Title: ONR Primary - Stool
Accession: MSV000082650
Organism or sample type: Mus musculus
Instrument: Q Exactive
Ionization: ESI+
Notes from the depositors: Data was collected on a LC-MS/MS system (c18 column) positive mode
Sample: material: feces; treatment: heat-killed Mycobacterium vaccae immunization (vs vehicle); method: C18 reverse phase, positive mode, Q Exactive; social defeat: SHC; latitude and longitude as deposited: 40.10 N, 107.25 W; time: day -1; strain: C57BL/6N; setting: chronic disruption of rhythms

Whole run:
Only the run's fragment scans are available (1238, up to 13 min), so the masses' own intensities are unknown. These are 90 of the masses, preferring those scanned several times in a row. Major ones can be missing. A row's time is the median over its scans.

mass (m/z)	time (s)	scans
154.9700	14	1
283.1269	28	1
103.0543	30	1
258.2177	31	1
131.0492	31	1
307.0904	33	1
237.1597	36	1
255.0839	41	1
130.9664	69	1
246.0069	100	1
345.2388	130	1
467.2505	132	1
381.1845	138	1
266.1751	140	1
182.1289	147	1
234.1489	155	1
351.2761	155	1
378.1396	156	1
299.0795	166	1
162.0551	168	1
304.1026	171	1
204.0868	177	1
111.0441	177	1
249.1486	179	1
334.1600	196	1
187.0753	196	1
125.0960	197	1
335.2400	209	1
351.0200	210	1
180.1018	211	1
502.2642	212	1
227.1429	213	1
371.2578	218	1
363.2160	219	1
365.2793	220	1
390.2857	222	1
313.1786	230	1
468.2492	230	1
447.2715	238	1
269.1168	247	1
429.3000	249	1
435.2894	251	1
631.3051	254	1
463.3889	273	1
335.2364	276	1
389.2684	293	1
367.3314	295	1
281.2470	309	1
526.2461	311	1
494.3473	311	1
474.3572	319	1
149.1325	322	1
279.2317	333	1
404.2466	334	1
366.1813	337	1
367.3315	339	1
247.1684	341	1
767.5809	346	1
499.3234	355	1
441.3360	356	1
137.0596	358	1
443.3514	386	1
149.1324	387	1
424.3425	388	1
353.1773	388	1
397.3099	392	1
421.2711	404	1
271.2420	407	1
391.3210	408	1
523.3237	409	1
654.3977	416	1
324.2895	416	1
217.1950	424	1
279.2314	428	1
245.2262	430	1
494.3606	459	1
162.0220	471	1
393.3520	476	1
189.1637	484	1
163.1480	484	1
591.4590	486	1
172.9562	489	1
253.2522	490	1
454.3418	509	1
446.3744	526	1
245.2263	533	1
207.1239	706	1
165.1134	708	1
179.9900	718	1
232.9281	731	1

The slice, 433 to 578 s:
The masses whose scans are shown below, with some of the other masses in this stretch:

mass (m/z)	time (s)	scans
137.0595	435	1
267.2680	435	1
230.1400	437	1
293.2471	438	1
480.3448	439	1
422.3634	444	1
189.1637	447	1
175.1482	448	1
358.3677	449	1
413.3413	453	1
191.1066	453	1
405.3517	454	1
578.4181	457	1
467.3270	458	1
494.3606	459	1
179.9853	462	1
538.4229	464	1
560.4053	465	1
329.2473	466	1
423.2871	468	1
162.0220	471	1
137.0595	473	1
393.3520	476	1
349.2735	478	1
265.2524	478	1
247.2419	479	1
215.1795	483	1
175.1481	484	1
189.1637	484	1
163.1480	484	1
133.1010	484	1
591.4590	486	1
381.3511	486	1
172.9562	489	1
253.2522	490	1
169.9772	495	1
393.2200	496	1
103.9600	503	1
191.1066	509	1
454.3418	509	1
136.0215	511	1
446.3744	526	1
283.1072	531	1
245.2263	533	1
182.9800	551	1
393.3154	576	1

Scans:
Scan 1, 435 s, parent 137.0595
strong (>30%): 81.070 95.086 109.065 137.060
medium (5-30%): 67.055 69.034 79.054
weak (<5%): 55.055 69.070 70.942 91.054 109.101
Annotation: The ion is C8H9O2+.
Peak formulas, by exact mass: 67.055 C5H7+ loss of C3H2O2; 69.034 C4H5O+ loss of C4H4O; 79.054 C6H7+ loss of C2H2O2; 81.070 C6H9+ loss of C2O2; 109.065 C7H9O+ loss of CO; 137.060 precursor

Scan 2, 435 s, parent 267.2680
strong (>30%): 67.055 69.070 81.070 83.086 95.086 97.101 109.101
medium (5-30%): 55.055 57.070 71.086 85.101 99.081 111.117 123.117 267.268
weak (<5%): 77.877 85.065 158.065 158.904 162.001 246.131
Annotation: A weak lead: FOH 18:2, C18H34O, [M+H]+.
Peak formulas, by exact mass: 55.055 C4H7+; 57.070 C4H9+; 67.055 C5H7+; 69.070 C5H9+ loss of C13H26O; 71.086 C5H11+ loss of C13H24O; 81.070 C6H9+ loss of C12H26O; 83.086 C6H11+ loss of C12H24O; 85.101 C6H13+ loss of C12H22O; 95.086 C7H11+ loss of C11H24O; 97.101 C7H13+ loss of C11H22O; 99.081 C6H11O+ loss of C12H24; 109.101 C8H13+ loss of C10H22O; 111.117 C8H15+ loss of C10H20O; 123.117 C9H15+ loss of C9H20O; 267.268 precursor

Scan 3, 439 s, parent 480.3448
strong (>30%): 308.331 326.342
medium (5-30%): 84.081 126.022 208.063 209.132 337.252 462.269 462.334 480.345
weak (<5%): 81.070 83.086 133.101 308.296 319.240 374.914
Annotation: Probably LPE O-19:1, C24H50NO6P, as [M+H]+.
Peak formulas, by exact mass: 83.086 C6H11+; 84.081 C5H10N+; 209.132 C16H17+; 308.296 C20H38NO+; 308.331 C21H42N+ loss of C3H9O6P; 319.240 C17H36O3P+ loss of C7H15NO3; 326.342 C21H44NO+ loss of C3H7O5P; 462.334 C24H49NO5P+ loss of H2O; 480.345 precursor

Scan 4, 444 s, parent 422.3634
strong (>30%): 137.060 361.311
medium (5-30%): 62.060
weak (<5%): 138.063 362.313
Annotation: Ion formula probably C26H48NO3+.
Peak formulas, by exact mass: 62.060 C2H8NO+; 137.060 C8H9O2+; 361.311 C24H41O2+ loss of C2H7NO

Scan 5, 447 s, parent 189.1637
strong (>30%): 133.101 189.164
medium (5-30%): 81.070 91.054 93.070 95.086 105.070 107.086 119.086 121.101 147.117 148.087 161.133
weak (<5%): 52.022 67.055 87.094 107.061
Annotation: The ion is C14H21+.
Peak formulas, by exact mass: 67.055 C5H7+ loss of C9H14; 81.070 C6H9+ loss of C8H12; 91.054 C7H7+ loss of C7H14; 93.070 C7H9+ loss of C7H12; 95.086 C7H11+ loss of C7H10; 105.070 C8H9+ loss of C6H12; 107.086 C8H11+ loss of C6H10; 119.086 C9H11+ loss of C5H10; 121.101 C9H13+ loss of C5H8; 133.101 C10H13+ loss of C4H8; 147.117 C11H15+ loss of C3H6; 161.133 C12H17+ loss of C2H4; 189.164 precursor

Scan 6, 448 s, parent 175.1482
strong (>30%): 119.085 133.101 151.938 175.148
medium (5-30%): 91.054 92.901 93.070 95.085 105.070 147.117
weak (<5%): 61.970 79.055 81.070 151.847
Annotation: The ion is C13H19+.
Peak formulas, by exact mass: 79.055 C6H7+ loss of C7H12; 81.070 C6H9+ loss of C7H10; 91.054 C7H7+ loss of C6H12; 93.070 C7H9+ loss of C6H10; 95.085 C7H11+ loss of C6H8; 105.070 C8H9+ loss of C5H10; 119.085 C9H11+ loss of C4H8; 133.101 C10H13+ loss of C3H6; 147.117 C11H15+ loss of C2H4; 175.148 precursor

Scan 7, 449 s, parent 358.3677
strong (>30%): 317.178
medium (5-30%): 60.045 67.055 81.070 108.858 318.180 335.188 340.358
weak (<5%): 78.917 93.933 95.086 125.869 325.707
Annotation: The ion is C22H48NO2+. Some main peaks are unassigned, so the spectrum may be mixed.

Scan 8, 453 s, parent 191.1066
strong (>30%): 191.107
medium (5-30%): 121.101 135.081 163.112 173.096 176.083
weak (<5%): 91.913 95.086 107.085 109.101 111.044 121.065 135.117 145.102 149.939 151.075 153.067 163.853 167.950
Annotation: The ion is C12H15O2+.
Peak formulas, by exact mass: 95.086 C7H11+ loss of C5H4O2; 107.085 C8H11+ loss of C4H4O2; 109.101 C8H13+ loss of C4H2O2; 111.044 C6H7O2+ loss of C6H8; 121.065 C8H9O+ loss of C4H6O; 121.101 C9H13+ loss of C3H2O2; 135.081 C9H11O+ loss of C3H4O; 135.117 C10H15+ loss of C2O2; 145.102 C11H13+ loss of CH2O2; 151.075 C9H11O2+ loss of C3H4; 163.112 C11H15O+ loss of CO; 173.096 C12H13O+ loss of H2O; 176.083 C11H12O2+•; 191.107 precursor

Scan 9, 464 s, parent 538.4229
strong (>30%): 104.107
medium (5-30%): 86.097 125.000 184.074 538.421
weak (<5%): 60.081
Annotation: C28H61NO6P+; most likely C28H60NO6P as [M+H]+. No structure assigned.
Peak formulas, by exact mass: 86.097 C5H12N+; 104.107 C5H14NO+; 125.000 C2H6O4P+; 184.074 C5H15NO4P+; 538.421 precursor

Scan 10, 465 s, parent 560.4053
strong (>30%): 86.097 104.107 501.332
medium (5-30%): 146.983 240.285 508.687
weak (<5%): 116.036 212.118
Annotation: Comes out with scan 9, and together they fit one molecule, C28H60NO6P, as [M+H]+ there and [M+Na]+ here. Probably LPC O-20:0, C28H60NO6P, as [M+Na]+.
Peak formulas, by exact mass: 86.097 C5H12N+; 104.107 C5H14NO+; 501.332 C25H51NaO6P+ loss of C3H9N

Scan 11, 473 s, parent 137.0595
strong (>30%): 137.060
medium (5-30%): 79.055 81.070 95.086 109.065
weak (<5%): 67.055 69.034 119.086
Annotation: The ion is C8H9O2+.
Peak formulas, by exact mass: 67.055 C5H7+ loss of C3H2O2; 69.034 C4H5O+ loss of C4H4O; 79.055 C6H7+ loss of C2H2O2; 81.070 C6H9+ loss of C2O2; 109.065 C7H9O+ loss of CO; 137.060 precursor

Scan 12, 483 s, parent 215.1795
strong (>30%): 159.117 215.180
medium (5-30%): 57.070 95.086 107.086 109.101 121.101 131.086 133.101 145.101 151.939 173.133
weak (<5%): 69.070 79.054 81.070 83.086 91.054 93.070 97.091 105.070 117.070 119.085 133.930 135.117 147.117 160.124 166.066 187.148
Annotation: The ion is C16H23+.
Peak formulas, by exact mass: 57.070 C4H9+ loss of C12H14; 69.070 C5H9+ loss of C11H14; 79.054 C6H7+ loss of C10H16; 81.070 C6H9+ loss of C10H14; 83.086 C6H11+ loss of C10H12; 91.054 C7H7+ loss of C9H16; 93.070 C7H9+ loss of C9H14; 95.086 C7H11+ loss of C9H12; 105.070 C8H9+ loss of C8H14; 107.086 C8H11+ loss of C8H12; 109.101 C8H13+ loss of C8H10; 117.070 C9H9+ loss of C7H14; 119.085 C9H11+ loss of C7H12; 121.101 C9H13+ loss of C7H10; 131.086 C10H11+ loss of C6H12; 133.101 C10H13+ loss of C6H10; 135.117 C10H15+ loss of C6H8; 145.101 C11H13+ loss of C5H10; 147.117 C11H15+ loss of C5H8; 159.117 C12H15+ loss of C4H8; 173.133 C13H17+ loss of C3H6; 187.148 C14H19+ loss of C2H4; 215.180 precursor

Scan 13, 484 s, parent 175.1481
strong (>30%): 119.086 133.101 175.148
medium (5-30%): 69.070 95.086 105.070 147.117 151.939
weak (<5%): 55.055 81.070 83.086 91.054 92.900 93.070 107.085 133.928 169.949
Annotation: The ion is C13H19+.
Peak formulas, by exact mass: 69.070 C5H9+ loss of C8H10; 81.070 C6H9+ loss of C7H10; 93.070 C7H9+ loss of C6H10; 95.086 C7H11+ loss of C6H8; 105.070 C8H9+ loss of C5H10; 119.086 C9H11+ loss of C4H8; 133.101 C10H13+ loss of C3H6; 147.117 C11H15+ loss of C2H4; 175.148 precursor

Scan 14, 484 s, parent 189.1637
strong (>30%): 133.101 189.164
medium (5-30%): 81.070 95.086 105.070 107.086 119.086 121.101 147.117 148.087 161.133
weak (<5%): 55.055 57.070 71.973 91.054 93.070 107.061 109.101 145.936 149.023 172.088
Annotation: The ion is C14H21+.
Peak formulas, by exact mass: 55.055 C4H7+ loss of C10H14; 57.070 C4H9+ loss of C10H12; 81.070 C6H9+ loss of C8H12; 91.054 C7H7+ loss of C7H14; 93.070 C7H9+ loss of C7H12; 95.086 C7H11+ loss of C7H10; 105.070 C8H9+ loss of C6H12; 107.086 C8H11+ loss of C6H10; 109.101 C8H13+ loss of C6H8; 119.086 C9H11+ loss of C5H10; 121.101 C9H13+ loss of C5H8; 133.101 C10H13+ loss of C4H8; 147.117 C11H15+ loss of C3H6; 161.133 C12H17+ loss of C2H4; 189.164 precursor
Possible structures for C14H22O [M+H-H2O]+ (probability): 0.09 C=C(C)C1CCC2(C)CCC(O)C=C2C1; 0.03 CC1=CC2(C=CC(C)O2)C(C(C)C)CC1; 0.03 7,7-dimethyl-6-methylidenetricyclo[6.2.1.01,5]undecan-3-ol, C=C1C2CC(O)CC23CCC(C3)C1(C)C; 0.85 something else

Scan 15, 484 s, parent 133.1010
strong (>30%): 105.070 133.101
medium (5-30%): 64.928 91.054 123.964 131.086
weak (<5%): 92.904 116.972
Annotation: The ion is C10H13+.
Peak formulas, by exact mass: 91.054 C7H7+ loss of C3H6; 105.070 C8H9+ loss of C2H4; 133.101 precursor

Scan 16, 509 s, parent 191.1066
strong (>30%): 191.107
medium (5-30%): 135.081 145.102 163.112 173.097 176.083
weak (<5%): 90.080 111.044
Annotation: The ion is C12H15O2+.
Peak formulas, by exact mass: 111.044 C6H7O2+ loss of C6H8; 135.081 C9H11O+ loss of C3H4O; 145.102 C11H13+ loss of CH2O2; 163.112 C11H15O+ loss of CO; 173.097 C12H13O+ loss of H2O; 176.083 C11H12O2+•; 191.107 precursor

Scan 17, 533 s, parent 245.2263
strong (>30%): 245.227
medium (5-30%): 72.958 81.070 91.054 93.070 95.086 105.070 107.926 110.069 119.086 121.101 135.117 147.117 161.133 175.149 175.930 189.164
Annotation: The ion is C18H29+.
Peak formulas, by exact mass: 81.070 C6H9+ loss of C12H20; 91.054 C7H7+ loss of C11H22; 93.070 C7H9+ loss of C11H20; 95.086 C7H11+ loss of C11H18; 105.070 C8H9+ loss of C10H20; 119.086 C9H11+ loss of C9H18; 121.101 C9H13+ loss of C9H16; 135.117 C10H15+ loss of C8H14; 147.117 C11H15+ loss of C7H14; 161.133 C12H17+ loss of C6H12; 175.149 C13H19+ loss of C5H10; 189.164 C14H21+ loss of C4H8; 245.227 precursor

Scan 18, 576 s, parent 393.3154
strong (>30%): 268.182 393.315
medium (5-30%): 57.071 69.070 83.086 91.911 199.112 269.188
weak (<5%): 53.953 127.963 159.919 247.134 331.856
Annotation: The ion is C28H41O+.
Peak formulas, by exact mass: 57.071 C4H9+; 69.070 C5H9+; 83.086 C6H11+; 199.112 C14H15O+ loss of C14H26; 268.182 C19H24O+•; 393.315 precursor
Possible structures for C28H40O [M+H]+ (probability): 0.10 CC(C)C(C)C=CC(C)C1CC=C2C3=C(CCC21C)C1(C)CCC(=O)C=C1CC3 (in silico); 0.90 something else

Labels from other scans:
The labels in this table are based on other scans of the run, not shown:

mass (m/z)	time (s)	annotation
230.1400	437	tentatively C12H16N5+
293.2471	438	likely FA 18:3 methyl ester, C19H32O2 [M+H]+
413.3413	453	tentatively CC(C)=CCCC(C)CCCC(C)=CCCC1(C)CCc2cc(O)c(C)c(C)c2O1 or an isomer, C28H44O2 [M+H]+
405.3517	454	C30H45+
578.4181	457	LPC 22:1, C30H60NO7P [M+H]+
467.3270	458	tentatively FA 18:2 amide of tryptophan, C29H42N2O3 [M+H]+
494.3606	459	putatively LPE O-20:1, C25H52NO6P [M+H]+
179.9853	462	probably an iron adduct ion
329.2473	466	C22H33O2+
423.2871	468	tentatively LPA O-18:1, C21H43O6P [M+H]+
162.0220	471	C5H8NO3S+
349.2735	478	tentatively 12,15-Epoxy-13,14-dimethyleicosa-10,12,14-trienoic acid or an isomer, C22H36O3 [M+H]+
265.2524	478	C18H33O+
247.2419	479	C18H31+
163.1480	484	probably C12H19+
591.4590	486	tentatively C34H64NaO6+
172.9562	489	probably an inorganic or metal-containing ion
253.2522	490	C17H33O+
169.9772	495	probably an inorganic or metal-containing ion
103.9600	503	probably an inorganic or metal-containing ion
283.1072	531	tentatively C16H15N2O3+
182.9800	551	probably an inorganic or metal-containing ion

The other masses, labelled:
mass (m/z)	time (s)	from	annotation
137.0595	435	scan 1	C8H9O2+
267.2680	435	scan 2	tentatively FOH 18:2, C18H34O [M+H]+
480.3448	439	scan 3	likely LPE O-19:1, C24H50NO6P [M+H]+
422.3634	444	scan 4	tentatively C26H48NO3+
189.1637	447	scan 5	C14H21+
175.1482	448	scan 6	C13H19+
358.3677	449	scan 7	probably C22H48NO2+ (the spectrum may be mixed)
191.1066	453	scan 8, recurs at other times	C12H15O2+ (perhaps background, or a peak's tail)
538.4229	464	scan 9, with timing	probably [M+H]+ of the molecule that gives 560.4053 (likely LPC O-20:0)
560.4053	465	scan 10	likely LPC O-20:0, C28H60NO6P [M+Na]+
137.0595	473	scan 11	C8H9O2+
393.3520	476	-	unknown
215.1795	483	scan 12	C16H23+
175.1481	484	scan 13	C13H19+
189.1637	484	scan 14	C14H21+
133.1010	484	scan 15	C10H13+
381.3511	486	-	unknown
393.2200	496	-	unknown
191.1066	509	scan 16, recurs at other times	C12H15O2+ (perhaps background, or a peak's tail)
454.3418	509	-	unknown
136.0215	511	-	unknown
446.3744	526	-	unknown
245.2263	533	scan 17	C18H29+
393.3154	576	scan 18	C28H41O+

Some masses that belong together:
- At 465 s, 2 masses probably come from one molecule, likely LPC O-20:0 (C28H60NO6P): 560.4053 [M+Na]+ and 538.4229 [M+H]+.